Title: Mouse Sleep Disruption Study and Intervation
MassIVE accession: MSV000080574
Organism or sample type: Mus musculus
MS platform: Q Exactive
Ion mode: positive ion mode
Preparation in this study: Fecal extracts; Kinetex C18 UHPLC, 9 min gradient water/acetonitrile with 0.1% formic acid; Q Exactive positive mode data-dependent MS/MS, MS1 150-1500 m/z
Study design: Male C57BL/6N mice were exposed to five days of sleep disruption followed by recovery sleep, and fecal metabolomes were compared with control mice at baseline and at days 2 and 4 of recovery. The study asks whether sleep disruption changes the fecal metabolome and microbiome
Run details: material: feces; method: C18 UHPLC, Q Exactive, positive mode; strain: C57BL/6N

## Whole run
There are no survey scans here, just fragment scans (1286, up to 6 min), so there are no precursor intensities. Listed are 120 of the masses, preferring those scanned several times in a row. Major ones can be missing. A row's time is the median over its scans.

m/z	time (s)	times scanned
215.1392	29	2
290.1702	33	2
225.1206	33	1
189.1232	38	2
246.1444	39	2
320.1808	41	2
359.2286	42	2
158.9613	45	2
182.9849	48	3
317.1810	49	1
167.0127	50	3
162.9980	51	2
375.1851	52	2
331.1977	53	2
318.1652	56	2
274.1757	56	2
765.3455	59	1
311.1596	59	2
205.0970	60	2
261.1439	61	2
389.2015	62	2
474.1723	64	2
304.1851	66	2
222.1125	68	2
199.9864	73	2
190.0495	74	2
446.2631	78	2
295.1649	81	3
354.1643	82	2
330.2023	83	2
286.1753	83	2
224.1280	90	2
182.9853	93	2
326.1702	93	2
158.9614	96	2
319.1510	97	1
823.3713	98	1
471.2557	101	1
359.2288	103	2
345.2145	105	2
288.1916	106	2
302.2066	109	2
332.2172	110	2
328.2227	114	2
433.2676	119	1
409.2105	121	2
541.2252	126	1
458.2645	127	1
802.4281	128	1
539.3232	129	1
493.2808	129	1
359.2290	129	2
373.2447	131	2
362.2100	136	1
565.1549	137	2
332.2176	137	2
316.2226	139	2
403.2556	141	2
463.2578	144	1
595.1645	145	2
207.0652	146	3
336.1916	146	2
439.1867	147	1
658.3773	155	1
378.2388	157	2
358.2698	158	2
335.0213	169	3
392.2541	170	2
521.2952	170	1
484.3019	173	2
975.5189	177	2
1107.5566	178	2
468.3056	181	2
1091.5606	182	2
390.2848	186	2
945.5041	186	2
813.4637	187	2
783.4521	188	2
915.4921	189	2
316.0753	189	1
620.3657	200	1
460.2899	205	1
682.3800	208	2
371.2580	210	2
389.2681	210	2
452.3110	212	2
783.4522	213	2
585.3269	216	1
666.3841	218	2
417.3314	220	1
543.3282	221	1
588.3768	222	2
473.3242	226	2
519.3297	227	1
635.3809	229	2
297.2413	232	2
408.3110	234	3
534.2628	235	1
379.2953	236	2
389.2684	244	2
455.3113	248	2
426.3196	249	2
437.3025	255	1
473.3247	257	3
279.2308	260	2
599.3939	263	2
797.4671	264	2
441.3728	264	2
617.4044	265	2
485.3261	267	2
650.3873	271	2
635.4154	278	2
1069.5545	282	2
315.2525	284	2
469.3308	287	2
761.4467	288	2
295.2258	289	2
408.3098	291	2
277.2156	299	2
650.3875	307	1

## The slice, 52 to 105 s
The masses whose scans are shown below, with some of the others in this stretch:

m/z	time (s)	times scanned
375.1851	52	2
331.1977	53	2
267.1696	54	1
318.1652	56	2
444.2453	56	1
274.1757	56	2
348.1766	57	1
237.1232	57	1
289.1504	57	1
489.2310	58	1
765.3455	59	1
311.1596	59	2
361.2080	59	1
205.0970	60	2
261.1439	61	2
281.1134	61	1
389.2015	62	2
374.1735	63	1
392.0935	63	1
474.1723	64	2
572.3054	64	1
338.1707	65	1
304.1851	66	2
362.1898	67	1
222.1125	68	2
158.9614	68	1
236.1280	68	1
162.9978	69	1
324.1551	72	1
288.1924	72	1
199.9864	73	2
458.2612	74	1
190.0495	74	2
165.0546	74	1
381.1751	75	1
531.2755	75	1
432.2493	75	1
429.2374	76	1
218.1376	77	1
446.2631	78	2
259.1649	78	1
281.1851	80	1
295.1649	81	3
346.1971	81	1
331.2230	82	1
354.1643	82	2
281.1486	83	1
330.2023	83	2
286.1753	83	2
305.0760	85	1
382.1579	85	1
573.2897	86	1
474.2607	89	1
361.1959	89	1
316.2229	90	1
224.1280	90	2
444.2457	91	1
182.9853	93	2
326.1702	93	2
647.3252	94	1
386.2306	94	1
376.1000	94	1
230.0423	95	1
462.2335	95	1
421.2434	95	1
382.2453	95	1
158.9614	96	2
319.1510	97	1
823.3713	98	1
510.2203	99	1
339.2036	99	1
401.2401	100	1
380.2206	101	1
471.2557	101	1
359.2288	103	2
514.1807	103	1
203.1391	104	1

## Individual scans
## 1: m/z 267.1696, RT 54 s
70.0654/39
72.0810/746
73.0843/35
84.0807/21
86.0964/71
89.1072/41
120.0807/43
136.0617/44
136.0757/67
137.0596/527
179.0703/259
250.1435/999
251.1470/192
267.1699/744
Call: [M+H]+ of C14H22N2O3, probably COc1cc(CCC(=O)NCCCCN)ccc1O. Estimated probability 0.75.
Peak formulas, by exact mass:
- 72.0810 C4H10N+
- 86.0964 C5H12N+
- 89.1072 C4H13N2+
- 120.0807 C8H10N+
- 136.0757 C8H10NO+
- 137.0596 C8H9O2+
- 179.0703 C10H11O3+ loss of C4H12N2
- 250.1435 C14H20NO3+ loss of NH3
- 267.1699 precursor
Structure candidates for C14H22N2O3 [M+H]+, most likely first:
- COc1cc(CCC(=O)NCCCCN)ccc1O 0.75
- not listed 0.25

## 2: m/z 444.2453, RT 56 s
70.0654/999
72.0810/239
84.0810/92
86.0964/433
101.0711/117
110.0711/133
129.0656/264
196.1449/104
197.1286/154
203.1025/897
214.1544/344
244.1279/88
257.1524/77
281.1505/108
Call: Likely formula C19H33N5O7 ([M+H]+, ion C19H34N5O7+). Estimated probability 0.95.
Peak formulas, by exact mass:
- 70.0654 C4H8N+
- 72.0810 C4H10N+
- 84.0810 C5H10N+
- 86.0964 C5H12N+
- 101.0711 C4H9N2O+
- 110.0711 C5H8N3+
- 129.0656 C5H9N2O2+
- 196.1449 C10H18N3O+
- 197.1286 C10H17N2O2+
- 203.1025 C8H15N2O4+
- 214.1544 C10H20N3O2+
- 244.1279 C10H18N3O4+
- 281.1505 C14H21N2O4+

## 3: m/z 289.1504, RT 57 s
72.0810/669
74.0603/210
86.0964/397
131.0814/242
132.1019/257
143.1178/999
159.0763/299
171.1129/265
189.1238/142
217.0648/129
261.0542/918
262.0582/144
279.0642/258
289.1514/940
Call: Appears at about the same time as scan 1, and together they fit one molecule, C14H22N2O3, as [M+H]+ there and [M+Na]+ here. From this scan alone: Small ions: 159.0763 C6H11N2O3+, 131.0814 C5H11N2O2+, 86.0964 C5H12N+, 74.0603 C3H8NO+, 72.0810 C4H10N+. Commonly read as 86.0964 (leucine or isoleucine immonium), though other structures fit. Formula: undetermined. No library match.

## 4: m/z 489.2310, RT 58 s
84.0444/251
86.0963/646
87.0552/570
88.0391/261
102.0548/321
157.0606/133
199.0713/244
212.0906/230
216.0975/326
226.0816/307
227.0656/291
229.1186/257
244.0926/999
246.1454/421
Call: Likely formula C19H32N6O9 ([M+H]+, ion C19H33N6O9+). Estimated probability 0.98.
Peak formulas, by exact mass:
- 84.0444 C4H6NO+
- 86.0963 C5H12N+
- 87.0552 C3H7N2O+
- 88.0391 C3H6NO2+
- 102.0548 C4H8NO2+
- 157.0606 C6H9N2O3+
- 212.0906 C10H14NO4+
- 216.0975 C8H14N3O4+
- 226.0816 C9H12N3O4+
- 227.0656 C9H11N2O5+
- 244.0926 C9H14N3O5+
- 246.1454 C10H20N3O4+
Structure candidates for C19H32N6O9 [M+H]+, most likely first:
- CCC(C)C(NC(=O)C(CC(N)=O)NC(=O)C(CCC(=O)O)NC(=O)C(N)CC(N)=O)C(=O)O 0.10
- CC(C)CC(NC(=O)C(CC(N)=O)NC(=O)C(CCC(=O)O)NC(=O)C(N)CC(N)=O)C(=O)O (in silico) 0.08
- not listed 0.82

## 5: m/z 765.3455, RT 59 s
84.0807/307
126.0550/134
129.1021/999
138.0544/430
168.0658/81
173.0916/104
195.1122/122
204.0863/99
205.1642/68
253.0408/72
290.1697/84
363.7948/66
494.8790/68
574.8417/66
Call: Likely formula C31H52N6O16 ([M+H]+, ion C31H53N6O16+). Estimated probability 0.90.
Peak formulas, by exact mass:
- 84.0807 C5H10N+
- 126.0550 C6H8NO2+
- 129.1021 C6H13N2O+
- 138.0544 C7H8NO2+
- 168.0658 C8H10NO3+
- 173.0916 C7H13N2O3+
- 195.1122 C10H15N2O2+
- 204.0863 C8H14NO5+
- 290.1697 C12H24N3O5+
Structure candidates for C31H52N6O16 [M+H]+, most likely first:
- CC(=O)NC1C(O)OC(CO)C(O)C1OC(C)C(=O)NC(C)C(=O)NC(CCC(=O)NC(CCCCN)C(=O)NC(C)C(=O)OC(C)C(=O)O)C(=O)O (in silico) 0.17
- not listed 0.83

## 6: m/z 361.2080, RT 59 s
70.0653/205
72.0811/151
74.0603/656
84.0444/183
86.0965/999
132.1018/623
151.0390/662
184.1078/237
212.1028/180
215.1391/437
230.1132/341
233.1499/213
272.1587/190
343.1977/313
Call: Likely formula C15H28N4O6 ([M+H]+, ion C15H29N4O6+). Estimated probability 0.97.
Peak formulas, by exact mass:
- 70.0653 C4H8N+
- 72.0811 C4H10N+
- 74.0603 C3H8NO+
- 84.0444 C4H6NO+
- 86.0965 C5H12N+
- 132.1018 C6H14NO2+
- 151.0390 C8H7O3+
- 184.1078 C8H14N3O2+
- 212.1028 C9H14N3O3+
- 215.1391 C10H19N2O3+
- 230.1132 C9H16N3O4+
- 233.1499 C10H21N2O4+
- 272.1587 C12H22N3O4+ loss of C3H7NO2
- 343.1977 C15H27N4O5+ loss of H2O

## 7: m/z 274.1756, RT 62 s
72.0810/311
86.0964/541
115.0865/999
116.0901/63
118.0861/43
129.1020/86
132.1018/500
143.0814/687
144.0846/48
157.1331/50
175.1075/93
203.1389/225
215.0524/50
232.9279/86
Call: Level 3: related to the [M+H]+ ion of Ala-Ala-Ala, CC(N)C(=O)NC(C)C(=O)NC(C)C(=O)O, with +C3H6 (+42.0470 Da). 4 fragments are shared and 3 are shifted. That gives C12H23N3O4 ([M+H]+). The formula is firmer than the structure.
Peak formulas, by exact mass:
- 115.0865 C5H11N2O+
- 132.1018 C6H14NO2+
- 143.0814 C6H11N2O2+
- 157.1331 C8H17N2O+
- 203.1389 C9H19N2O3+ loss of C3H5NO

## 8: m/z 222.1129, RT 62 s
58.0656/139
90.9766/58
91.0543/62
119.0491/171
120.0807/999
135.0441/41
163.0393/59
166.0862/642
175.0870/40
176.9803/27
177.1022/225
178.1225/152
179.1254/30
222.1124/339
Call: Level 2: C12H15NO3 | [M+H]+ | CCC(=O)NC(Cc1ccccc1)C(=O)O.
Peak formulas, by exact mass:
- 58.0656 C3H8N+
- 91.0543 C7H7+ benzyl/tropylium
- 119.0491 C8H7O+
- 120.0807 C8H10N+ phenylalanine immonium
- 135.0441 C8H7O2+ loss of C4H9NO
- 163.0393 C9H7O3+ loss of C3H9N
- 166.0862 C9H12NO2+ loss of C3H4O
- 178.1225 C11H16NO+ loss of CO2
- 222.1124 precursor

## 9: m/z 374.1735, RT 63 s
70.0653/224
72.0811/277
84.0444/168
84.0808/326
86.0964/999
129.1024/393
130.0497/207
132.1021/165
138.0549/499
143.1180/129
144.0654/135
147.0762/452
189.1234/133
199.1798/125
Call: Small ions: 147.0762 C5H11N2O3+, 144.0654 C6H10NO3+, 132.1021 C6H14NO2+, 130.0497 C5H8NO3+, 86.0964 C5H12N+, 84.0808 C5H10N+, 84.0444 C4H6NO+, 72.0811 C4H10N+, 70.0653 C4H8N+. Commonly read as 86.0964 (leucine or isoleucine immonium), 84.0808 (lysine or pipecolate immonium), 84.0444 (glutamate or glutamine fragment), though other structures fit. Candidate ion formulas, none certain: C16H28N3O5S+ 0.17. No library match.

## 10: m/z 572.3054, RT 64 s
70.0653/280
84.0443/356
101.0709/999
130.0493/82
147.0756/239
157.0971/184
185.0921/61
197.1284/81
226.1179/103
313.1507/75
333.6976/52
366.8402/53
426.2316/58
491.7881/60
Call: Likely formula C24H41N7O9 ([M+H]+, ion C24H42N7O9+). Estimated probability 0.92. Class: Polypeptides.
Peak formulas, by exact mass:
- 70.0653 C4H8N+
- 84.0443 C4H6NO+
- 101.0709 C4H9N2O+
- 130.0493 C5H8NO3+
- 147.0756 C5H11N2O3+
- 157.0971 C7H13N2O2+
- 185.0921 C8H13N2O3+
- 197.1284 C10H17N2O2+
- 226.1179 C10H16N3O3+
- 426.2316 C14H32N7O8+

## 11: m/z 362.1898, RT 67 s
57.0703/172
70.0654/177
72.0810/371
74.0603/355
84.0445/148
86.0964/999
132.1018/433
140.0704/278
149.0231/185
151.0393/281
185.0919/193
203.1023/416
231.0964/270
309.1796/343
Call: Likely formula C15H27N3O7 ([M+H]+, ion C15H28N3O7+). Estimated probability 0.96.
Peak formulas, by exact mass:
- 57.0703 C4H9+
- 70.0654 C4H8N+
- 72.0810 C4H10N+
- 74.0603 C3H8NO+
- 84.0445 C4H6NO+
- 86.0964 C5H12N+
- 132.1018 C6H14NO2+
- 140.0704 C7H10NO2+
- 149.0231 C8H5O3+
- 151.0393 C8H7O3+
- 185.0919 C8H13N2O3+
- 203.1023 C8H15N2O4+
- 231.0964 C9H15N2O5+

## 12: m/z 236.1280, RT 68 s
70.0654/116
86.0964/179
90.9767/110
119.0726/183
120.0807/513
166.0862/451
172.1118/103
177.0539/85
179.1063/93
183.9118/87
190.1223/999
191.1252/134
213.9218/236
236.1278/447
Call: Likely formula C13H17NO3 ([M+H]+, ion C13H18NO3+). Estimated probability 0.97. Class: Carboxylic acids and derivatives.
Peak formulas, by exact mass:
- 70.0654 C4H8N+
- 86.0964 C5H12N+
- 119.0726 C8H9N+•
- 120.0807 C8H10N+
- 166.0862 C9H12NO2+ loss of C4H6O
- 172.1118 C12H14N+ loss of CH2O2 + H2O
- 177.0539 C10H9O3+ loss of C3H9N
- 179.1063 C11H15O2+ loss of C2H3NO
- 190.1223 C12H16NO+ loss of CH2O2
- 236.1278 precursor
Structure candidates for C13H17NO3 [M+H]+, most likely first:
- 2-(2-methylpropanoylamino)-3-phenylpropanoic acid, CC(C)C(=O)NC(Cc1ccccc1)C(=O)O 0.08
- CC(=O)C(C)NC(Cc1ccccc1)C(=O)O (in silico) 0.06
- Phe-C4:0, CCCC(=O)NC(Cc1ccccc1)C(=O)O 0.05
- not listed 0.81

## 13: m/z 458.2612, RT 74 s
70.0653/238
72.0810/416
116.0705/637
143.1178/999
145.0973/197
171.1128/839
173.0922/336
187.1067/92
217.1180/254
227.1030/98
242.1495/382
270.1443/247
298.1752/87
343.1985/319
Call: Likely formula C20H35N5O7 ([M+H]+, ion C20H36N5O7+). Estimated probability 0.97.
Peak formulas, by exact mass:
- 70.0653 C4H8N+
- 72.0810 C4H10N+
- 116.0705 C5H10NO2+
- 143.1178 C7H15N2O+
- 145.0973 C6H13N2O2+
- 171.1128 C8H15N2O2+
- 173.0922 C7H13N2O3+
- 187.1067 C8H15N2O3+
- 217.1180 C9H17N2O4+
- 227.1030 C10H15N2O4+
- 242.1495 C11H20N3O3+
- 270.1443 C12H20N3O4+
- 298.1752 C14H24N3O4+
- 343.1985 C15H27N4O5+

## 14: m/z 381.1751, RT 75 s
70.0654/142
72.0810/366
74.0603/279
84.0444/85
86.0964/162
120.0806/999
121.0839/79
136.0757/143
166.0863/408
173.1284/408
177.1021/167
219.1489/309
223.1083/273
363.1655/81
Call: Likely formula C17H24N4O6 ([M+H]+, ion C17H25N4O6+). Estimated probability 0.98.
Peak formulas, by exact mass:
- 70.0654 C4H8N+
- 72.0810 C4H10N+
- 74.0603 C3H8NO+
- 84.0444 C4H6NO+
- 86.0964 C5H12N+
- 120.0806 C8H10N+
- 136.0757 C8H10NO+
- 166.0863 C9H12NO2+
- 173.1284 C8H17N2O2+
- 177.1021 C10H13N2O+
- 219.1489 C13H19N2O+
- 223.1083 C11H15N2O3+
- 363.1655 C17H23N4O5+ loss of H2O

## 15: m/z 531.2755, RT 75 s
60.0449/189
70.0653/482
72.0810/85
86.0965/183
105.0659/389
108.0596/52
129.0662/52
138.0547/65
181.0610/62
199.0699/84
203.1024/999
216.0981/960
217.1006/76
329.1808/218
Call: Likely formula C22H38N6O9 ([M+H]+, ion C22H39N6O9+). Estimated probability 0.93. Class: Polypeptides.
Peak formulas, by exact mass:
- 60.0449 C2H6NO+
- 70.0653 C4H8N+
- 72.0810 C4H10N+
- 86.0965 C5H12N+
- 105.0659 C3H9N2O2+
- 129.0662 C5H9N2O2+
- 138.0547 C7H8NO2+
- 181.0610 C8H9N2O3+
- 203.1024 C8H15N2O4+
- 216.0981 C8H14N3O4+

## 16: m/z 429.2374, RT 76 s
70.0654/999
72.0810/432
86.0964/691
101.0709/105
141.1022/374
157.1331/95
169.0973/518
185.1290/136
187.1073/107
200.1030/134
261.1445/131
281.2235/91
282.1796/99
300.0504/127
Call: Likely formula C19H32N4O7 ([M+H]+, ion C19H33N4O7+). Estimated probability 0.95. Class: Polypeptides.
Peak formulas, by exact mass:
- 70.0654 C4H8N+
- 72.0810 C4H10N+
- 86.0964 C5H12N+
- 101.0709 C4H9N2O+
- 141.1022 C7H13N2O+
- 157.1331 C8H17N2O+
- 169.0973 C8H13N2O2+
- 185.1290 C9H17N2O2+
- 187.1073 C8H15N2O3+
- 200.1030 C8H14N3O3+
- 261.1445 C11H21N2O5+
- 281.2235 C16H29N2O2+
- 282.1796 C14H24N3O3+
Structure candidates for C19H32N4O7 [M+H]+, most likely first:
- CC(C)CC(NC(=O)C(C)NC(=O)C1CCCN1)C(=O)NC(CCC(=O)O)C(=O)O (in silico) 0.13
- CCC(C)C(NC(=O)C(C)NC(=O)C1CCCN1)C(=O)NC(CCC(=O)O)C(=O)O (in silico) 0.05
- not listed 0.82

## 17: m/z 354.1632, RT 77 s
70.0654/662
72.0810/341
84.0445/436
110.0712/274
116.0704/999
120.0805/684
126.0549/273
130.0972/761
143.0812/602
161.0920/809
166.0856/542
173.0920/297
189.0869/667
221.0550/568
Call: Likely Ser-Thr-Phe, CC(O)C(NC(=O)C(N)CO)C(=O)NC(Cc1ccccc1)C(=O)O or a close isomer (C16H23N3O6, [M+H]+). Estimated probability 0.71.
Peak formulas, by exact mass:
- 70.0654 C4H8N+
- 72.0810 C4H10N+
- 84.0445 C4H6NO+
- 110.0712 C5H8N3+
- 116.0704 C5H10NO2+
- 120.0805 C8H10N+
- 126.0549 C6H8NO2+
- 130.0972 C5H12N3O+
- 143.0812 C6H11N2O2+
- 161.0920 C6H13N2O3+
- 166.0856 C9H12NO2+
- 173.0920 C7H13N2O3+
- 189.0869 C7H13N2O4+
- 221.0550 C10H9N2O4+

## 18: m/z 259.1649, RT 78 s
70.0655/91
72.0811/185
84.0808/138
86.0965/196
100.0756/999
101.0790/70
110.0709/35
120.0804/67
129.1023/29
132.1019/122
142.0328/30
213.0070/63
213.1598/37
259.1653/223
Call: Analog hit: Pro-ile | CCC(C)C(NC(=O)C1CCCN1)C(=O)O | [M+H]+ | delta +30.0106 | +CH2O. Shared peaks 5, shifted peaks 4. Likely C12H22N2O4, observed as [M+H]+. The formula is firmer than the structure.
Peak formulas, by exact mass:
- 70.0655 C4H8N+
- 72.0811 C4H10N+
- 84.0808 C5H10N+
- 86.0965 C5H12N+
- 100.0756 C5H10NO+
- 120.0804 C8H10N+
- 129.1023 C6H13N2O+
- 132.1019 C6H14NO2+
- 213.1598 C11H21N2O2+ loss of CH2O2
- 259.1653 precursor

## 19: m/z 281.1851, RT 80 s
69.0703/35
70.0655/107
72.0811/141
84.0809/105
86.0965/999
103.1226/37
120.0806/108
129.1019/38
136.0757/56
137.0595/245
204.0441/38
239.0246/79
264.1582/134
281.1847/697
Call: Likely formula C15H24N2O3 ([M+H]+, ion C15H25N2O3+). Estimated probability 0.94.
Peak formulas, by exact mass:
- 70.0655 C4H8N+
- 72.0811 C4H10N+
- 84.0809 C5H10N+
- 86.0965 C5H12N+
- 120.0806 C8H10N+
- 136.0757 C8H10NO+
- 137.0595 C8H9O2+
- 264.1582 C15H22NO3+ loss of NH3
- 281.1847 precursor
Structure candidates for C15H24N2O3 [M+H]+, most likely first:
- COc1cc(CCC(=O)NCCCCCN)ccc1O (in silico) 0.19
- not listed 0.81

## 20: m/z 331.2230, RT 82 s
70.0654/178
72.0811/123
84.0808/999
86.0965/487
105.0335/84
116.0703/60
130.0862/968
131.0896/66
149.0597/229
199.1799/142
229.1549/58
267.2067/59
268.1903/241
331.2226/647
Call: Likely formula C16H30N2O5 ([M+H]+, ion C16H31N2O5+). Estimated probability 0.92.
Peak formulas, by exact mass:
- 70.0654 C4H8N+
- 72.0811 C4H10N+
- 84.0808 C5H10N+
- 86.0965 C5H12N+
- 105.0335 C7H5O+
- 116.0703 C5H10NO2+
- 130.0862 C6H12NO2+
- 149.0597 C9H9O2+
- 199.1799 C11H23N2O+
- 229.1549 C11H21N2O3+
- 267.2067 C15H27N2O2+ loss of CH2O2 + H2O
- 268.1903 C15H26NO3+ loss of CH5NO2
- 331.2226 precursor
Structure candidates for C16H30N2O5 [M+H]+, most likely first:
- NC(CCCCNC(=O)CCCCCCCCC(=O)O)C(=O)O (in silico) 0.12
- NCCCCC(NC(=O)CCCCCCCCC(=O)O)C(=O)O (in silico) 0.07
- not listed 0.81

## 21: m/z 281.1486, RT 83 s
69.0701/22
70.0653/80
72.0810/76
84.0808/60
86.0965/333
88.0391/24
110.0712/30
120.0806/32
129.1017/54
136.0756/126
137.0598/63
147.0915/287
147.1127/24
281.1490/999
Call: Appears at about the same time as scan 18, and together they fit one molecule, C12H22N2O4, as [M+H]+ there and [M+Na]+ here. Going by this scan only: The ion is C14H21N2O4+. Estimated probability 0.95.
Peak formulas, by exact mass:
- 69.0701 C5H9+
- 70.0653 C4H8N+
- 72.0810 C4H10N+
- 84.0808 C5H10N+
- 86.0965 C5H12N+
- 88.0391 C3H6NO2+
- 120.0806 C8H10N+
- 129.1017 C6H13N2O+
- 136.0756 C8H10NO+
- 137.0598 C8H9O2+
- 147.0915 C9H11N2+
- 147.1127 C6H15N2O2+
- 281.1490 precursor

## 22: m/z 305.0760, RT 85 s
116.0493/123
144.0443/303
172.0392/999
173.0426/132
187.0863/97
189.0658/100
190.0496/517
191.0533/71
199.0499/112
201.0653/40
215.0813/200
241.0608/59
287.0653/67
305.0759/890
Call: [M+H]+ of C14H12N2O6; a weak lead is 2-(2-oxo-1,2-dihydroquinoline-4-carboxamido)succinic acid, O=C(O)CC(NC(=O)c1cc(O)nc2ccccc12)C(=O)O or something close to it. Estimated probability 0.51.
Peak formulas, by exact mass:
- 116.0493 C8H6N+
- 144.0443 C9H6NO+
- 172.0392 C10H6NO2+
- 187.0863 C11H11N2O+
- 189.0658 C10H9N2O2+
- 190.0496 C10H8NO3+
- 199.0499 C11H7N2O2+
- 201.0653 C11H9N2O2+
- 215.0813 C12H11N2O2+ loss of C2H2O4
- 241.0608 C13H9N2O3+ loss of CH2O2 + H2O
- 287.0653 C14H11N2O5+ loss of H2O
- 305.0759 precursor
Structure candidates for C14H12N2O6 [M+H]+, most likely first:
- 2-(2-oxo-1,2-dihydroquinoline-4-carboxamido)succinic acid, O=C(O)CC(NC(=O)c1cc(O)nc2ccccc12)C(=O)O 0.30
- not listed 0.70

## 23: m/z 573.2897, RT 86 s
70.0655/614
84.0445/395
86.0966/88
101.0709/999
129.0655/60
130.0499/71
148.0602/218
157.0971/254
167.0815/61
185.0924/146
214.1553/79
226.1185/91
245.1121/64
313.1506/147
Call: Small ions: 130.0499 C5H8NO3+, 129.0655 C5H9N2O2+, 101.0709 C4H9N2O+, 86.0966 C5H12N+, 84.0445 C4H6NO+, 70.0655 C4H8N+. Commonly read as 84.0445 (glutamate or glutamine fragment), 70.0655 (proline immonium), though other structures fit. Formula: undetermined. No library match.

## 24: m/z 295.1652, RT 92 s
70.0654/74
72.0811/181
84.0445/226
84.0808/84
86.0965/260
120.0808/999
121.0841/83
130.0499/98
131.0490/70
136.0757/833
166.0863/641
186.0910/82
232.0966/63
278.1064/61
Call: Level 3: C15H22N2O4 | [M+H]+ | H-Tyr-Leu-OH or isomer | CC(C)CC(NC(=O)C(N)Cc1ccc(O)cc1)C(=O)O.
Peak formulas, by exact mass:
- 70.0654 C4H8N+
- 72.0811 C4H10N+
- 84.0445 C4H6NO+
- 84.0808 C5H10N+
- 86.0965 C5H12N+
- 120.0808 C8H10N+
- 136.0757 C8H10NO+
- 166.0863 C9H12NO2+

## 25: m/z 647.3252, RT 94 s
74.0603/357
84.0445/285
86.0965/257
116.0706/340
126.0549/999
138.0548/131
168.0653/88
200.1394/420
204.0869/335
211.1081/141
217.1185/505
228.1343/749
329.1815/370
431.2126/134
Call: Likely formula C27H46N6O12 ([M+H]+, ion C27H47N6O12+). Estimated probability 1.00.
Peak formulas, by exact mass:
- 74.0603 C3H8NO+
- 84.0445 C4H6NO+
- 86.0965 C5H12N+
- 116.0706 C5H10NO2+
- 126.0549 C6H8NO2+
- 138.0548 C7H8NO2+
- 168.0653 C8H10NO3+
- 200.1394 C9H18N3O2+
- 211.1081 C10H15N2O3+
- 228.1343 C10H18N3O3+
Structure candidates for C27H46N6O12 [M+H]+, most likely first:
- CC(=O)NC1C(NC(=O)CC(N)C(=O)NC(CC(C)C)C(=O)NC(C(=O)N2CCCC2C(=O)O)C(C)O)OC(CO)C(O)C1O (in silico) 0.09
- CC(=O)NC1C(OC(C)C(NC(=O)C(CC(C)C)NC(=O)C(N)CC(N)=O)C(=O)N2CCCC2C(=O)O)OC(CO)C(O)C1O (in silico) 0.03
- not listed 0.88

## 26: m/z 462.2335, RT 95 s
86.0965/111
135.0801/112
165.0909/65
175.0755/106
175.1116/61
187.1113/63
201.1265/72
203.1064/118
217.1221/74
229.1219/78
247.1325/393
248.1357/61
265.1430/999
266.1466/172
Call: Likely formula C21H32O10 ([M+NH4]+, ion C21H36NO10+). Estimated probability 0.99.
Peak formulas, by exact mass:
- 135.0801 C9H11O+
- 165.0909 C10H13O2+
- 175.0755 C11H11O2+
- 175.1116 C12H15O+
- 187.1113 C13H15O+
- 201.1265 C14H17O+
- 203.1064 C13H15O2+
- 217.1221 C14H17O2+
- 229.1219 C15H17O2+
- 247.1325 C15H19O3+
- 265.1430 C15H21O4+
Structure candidates for C21H32O10 [M+NH4]+, most likely first:
- dihydrophaseic acid 4-O-glucoside, CC(C=CC1(O)C2(C)COC1(C)CC(OC1OC(CO)C(O)C(O)C1O)C2)=CC(=O)O 0.28
- CC1C2(OC3OC(CO)C(O)C(O)C3O)CC34CC(=O)OC3(CC(O)C4C)C1(C)CO2 0.05
- not listed 0.67

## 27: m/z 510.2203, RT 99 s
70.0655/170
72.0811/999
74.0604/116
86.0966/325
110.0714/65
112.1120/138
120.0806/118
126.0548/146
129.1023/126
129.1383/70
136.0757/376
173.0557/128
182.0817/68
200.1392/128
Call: Ion formula probably C19H36N5O9S+. Another ion of the same compound would help confirm this. Estimated probability 0.73.
Peak formulas, by exact mass:
- 70.0655 C4H8N+
- 72.0811 C4H10N+
- 74.0604 C3H8NO+
- 86.0966 C5H12N+
- 110.0714 C5H8N3+
- 112.1120 C7H14N+
- 120.0806 C8H10N+
- 126.0548 C6H8NO2+
- 129.1023 C6H13N2O+
- 129.1383 C7H17N2+
- 136.0757 C8H10NO+
- 173.0557 C6H9N2O4+
- 182.0817 C9H12NO3+
- 200.1392 C9H18N3O2+

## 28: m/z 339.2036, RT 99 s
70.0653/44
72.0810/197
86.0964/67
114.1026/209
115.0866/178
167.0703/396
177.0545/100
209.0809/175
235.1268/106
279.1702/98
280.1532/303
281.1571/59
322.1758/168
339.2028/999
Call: Likely formula C16H26N4O4 ([M+H]+, ion C16H27N4O4+). Estimated probability 0.94.
Peak formulas, by exact mass:
- 70.0653 C4H8N+
- 72.0810 C4H10N+
- 86.0964 C5H12N+
- 114.1026 C5H12N3+
- 115.0866 C5H11N2O+
- 167.0703 C9H11O3+
- 177.0545 C10H9O3+
- 209.0809 C11H13O4+
- 279.1702 C15H23N2O3+ loss of CH4N2O
- 280.1532 C15H22NO4+ loss of CH5N3
- 322.1758 C16H24N3O4+ loss of NH3
- 339.2028 precursor
Structure candidates for C16H26N4O4 [M+H]+, most likely first:
- COc1cc(CCC(=O)NCCCCN=C(N)N)cc(OC)c1O (in silico) 0.12
- not listed 0.88

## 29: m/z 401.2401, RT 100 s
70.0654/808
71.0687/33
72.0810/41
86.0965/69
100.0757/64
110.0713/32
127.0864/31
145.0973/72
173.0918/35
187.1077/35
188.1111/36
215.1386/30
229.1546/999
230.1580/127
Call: Likely formula C18H32N4O6 ([M+H]+, ion C18H33N4O6+). Estimated probability 0.96.
Peak formulas, by exact mass:
- 70.0654 C4H8N+
- 72.0810 C4H10N+
- 86.0965 C5H12N+
- 100.0757 C5H10NO+
- 145.0973 C6H13N2O2+
- 229.1546 C11H21N2O3+

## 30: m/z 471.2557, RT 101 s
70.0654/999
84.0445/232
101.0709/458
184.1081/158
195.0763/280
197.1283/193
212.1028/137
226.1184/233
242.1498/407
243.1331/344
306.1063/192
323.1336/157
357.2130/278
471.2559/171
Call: Likely formula C20H34N6O7 ([M+H]+, ion C20H35N6O7+). Estimated probability 1.00.
Peak formulas, by exact mass:
- 70.0654 C4H8N+
- 84.0445 C4H6NO+
- 101.0709 C4H9N2O+
- 184.1081 C8H14N3O2+
- 195.0763 C9H11N2O3+
- 197.1283 C10H17N2O2+
- 212.1028 C9H14N3O3+
- 226.1184 C10H16N3O3+
- 242.1498 C11H20N3O3+
- 243.1331 C11H19N2O4+
- 323.1336 C14H19N4O5+
- 357.2130 C16H29N4O5+
- 471.2559 precursor
Structure candidates for C20H34N6O7 [M+H]+, most likely first:
- CC(C)CC(NC(=O)C(CCC(N)=O)NC(=O)C1CCCN1C(=O)C(N)CC(N)=O)C(=O)O (in silico) 0.09
- CCC(C)C(NC(=O)C(CCC(N)=O)NC(=O)C1CCCN1C(=O)C(N)CC(N)=O)C(=O)O (in silico) 0.04
- not listed 0.87

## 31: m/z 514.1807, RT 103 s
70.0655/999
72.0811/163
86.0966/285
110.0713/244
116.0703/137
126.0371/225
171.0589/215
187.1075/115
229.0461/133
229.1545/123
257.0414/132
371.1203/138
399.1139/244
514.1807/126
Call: Likely formula C21H31N5O6S2 ([M+H]+, ion C21H32N5O6S2+). A better scan would help confirm this. Estimated probability 0.74.
Peak formulas, by exact mass:
- 70.0655 C4H8N+
- 72.0811 C4H10N+
- 86.0966 C5H12N+
- 110.0713 C5H8N3+
- 116.0703 C5H10NO2+
- 126.0371 C6H8NS+
- 171.0589 C7H11N2OS+
- 187.1075 C8H15N2O3+
- 229.1545 C11H21N2O3+
- 371.1203 C15H23N4O3S2+
- 514.1807 precursor
Structure candidates for C21H31N5O6S2 [M+H]+, most likely first:
- NC1CSSCC(C(=O)N2CCCC2C(=O)O)NC(=O)C2CCCN2C(=O)C2CCCN2C1=O (in silico) 0.11
- not listed 0.89

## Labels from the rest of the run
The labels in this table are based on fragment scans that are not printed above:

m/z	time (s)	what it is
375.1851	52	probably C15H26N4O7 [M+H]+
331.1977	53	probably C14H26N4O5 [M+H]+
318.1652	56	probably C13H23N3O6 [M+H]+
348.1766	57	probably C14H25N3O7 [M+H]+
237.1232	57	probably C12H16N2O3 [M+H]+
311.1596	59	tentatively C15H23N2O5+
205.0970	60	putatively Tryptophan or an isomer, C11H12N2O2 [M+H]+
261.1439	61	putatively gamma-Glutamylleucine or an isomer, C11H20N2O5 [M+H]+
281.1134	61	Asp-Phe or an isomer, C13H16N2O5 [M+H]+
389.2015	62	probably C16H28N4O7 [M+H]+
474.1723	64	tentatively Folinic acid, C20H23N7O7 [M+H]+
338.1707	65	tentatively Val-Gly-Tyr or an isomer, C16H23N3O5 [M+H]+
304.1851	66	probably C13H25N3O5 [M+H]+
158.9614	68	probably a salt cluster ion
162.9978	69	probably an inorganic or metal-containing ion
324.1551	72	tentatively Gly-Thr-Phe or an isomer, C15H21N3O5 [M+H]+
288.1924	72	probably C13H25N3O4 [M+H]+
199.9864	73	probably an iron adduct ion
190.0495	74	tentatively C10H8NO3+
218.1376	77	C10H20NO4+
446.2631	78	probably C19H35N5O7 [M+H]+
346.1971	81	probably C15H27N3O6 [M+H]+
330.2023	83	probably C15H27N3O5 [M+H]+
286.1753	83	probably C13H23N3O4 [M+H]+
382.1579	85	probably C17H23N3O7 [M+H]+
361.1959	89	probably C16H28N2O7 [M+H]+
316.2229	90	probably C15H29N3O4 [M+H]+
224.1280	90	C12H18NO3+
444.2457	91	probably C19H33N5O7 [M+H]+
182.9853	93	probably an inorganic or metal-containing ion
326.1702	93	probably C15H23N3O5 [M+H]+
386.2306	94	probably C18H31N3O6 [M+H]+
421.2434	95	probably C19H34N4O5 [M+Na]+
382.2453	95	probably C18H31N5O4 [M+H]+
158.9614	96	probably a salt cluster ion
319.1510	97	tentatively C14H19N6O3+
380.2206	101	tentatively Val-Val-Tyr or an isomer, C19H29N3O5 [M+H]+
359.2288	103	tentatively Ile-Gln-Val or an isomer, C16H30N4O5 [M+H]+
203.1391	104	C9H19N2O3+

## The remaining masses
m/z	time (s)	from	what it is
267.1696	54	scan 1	likely COc1cc(CCC(=O)NCCCCN)ccc1O, C14H22N2O3 [M+H]+
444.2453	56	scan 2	probably C19H33N5O7 [M+H]+
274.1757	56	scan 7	probably C12H23N3O4 [M+H]+
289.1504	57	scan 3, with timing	probably [M+Na]+ of the molecule that gives 267.1696 (likely COc1cc(CCC(=O)NCCCCN)ccc1O)
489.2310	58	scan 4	probably C19H32N6O9 [M+H]+
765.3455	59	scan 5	probably C31H52N6O16 [M+H]+
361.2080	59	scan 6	probably C15H28N4O6 [M+H]+
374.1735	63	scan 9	not assigned
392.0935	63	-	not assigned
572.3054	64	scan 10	probably C24H41N7O9 [M+H]+
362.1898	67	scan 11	probably C15H27N3O7 [M+H]+
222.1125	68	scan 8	putatively CCC(=O)NC(Cc1ccccc1)C(=O)O, C12H15NO3 [M+H]+
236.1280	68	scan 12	probably C13H17NO3 [M+H]+
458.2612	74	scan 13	probably C20H35N5O7 [M+H]+
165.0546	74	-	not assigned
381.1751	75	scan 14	probably C17H24N4O6 [M+H]+
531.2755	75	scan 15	probably C22H38N6O9 [M+H]+
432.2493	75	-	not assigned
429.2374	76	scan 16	probably C19H32N4O7 [M+H]+
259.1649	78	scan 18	probably C12H22N2O4 [M+H]+
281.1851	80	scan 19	probably C15H24N2O3 [M+H]+
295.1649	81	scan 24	tentatively H-Tyr-Leu-OH or an isomer, C15H22N2O4 [M+H]+
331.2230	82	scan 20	probably C16H30N2O5 [M+H]+
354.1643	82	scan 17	likely Ser-Thr-Phe or an isomer, C16H23N3O6 [M+H]+
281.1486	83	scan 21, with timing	C14H21N2O4+, though it may just be [M+Na]+ of the molecule that gives 259.1649 (C12H22N2O4)
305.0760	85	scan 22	tentatively 2-(2-oxo-1,2-dihydroquinoline-4-carboxamido)succinic acid or an isomer, C14H12N2O6 [M+H]+
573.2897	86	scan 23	not assigned
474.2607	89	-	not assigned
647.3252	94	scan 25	probably C27H46N6O12 [M+H]+
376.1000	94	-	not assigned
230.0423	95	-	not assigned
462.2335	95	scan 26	probably C21H32O10 [M+NH4]+
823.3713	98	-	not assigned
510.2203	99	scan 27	tentatively C19H36N5O9S+
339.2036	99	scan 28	probably C16H26N4O4 [M+H]+
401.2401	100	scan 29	probably C18H32N4O6 [M+H]+
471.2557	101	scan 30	probably C20H34N6O7 [M+H]+
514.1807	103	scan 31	probably C21H31N5O6S2 [M+H]+

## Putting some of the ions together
- At 54 s, 2 masses probably come from one molecule, likely COc1cc(CCC(=O)NCCCCN)ccc1O (C14H22N2O3): 267.1696 [M+H]+ and 289.1504 [M+Na]+.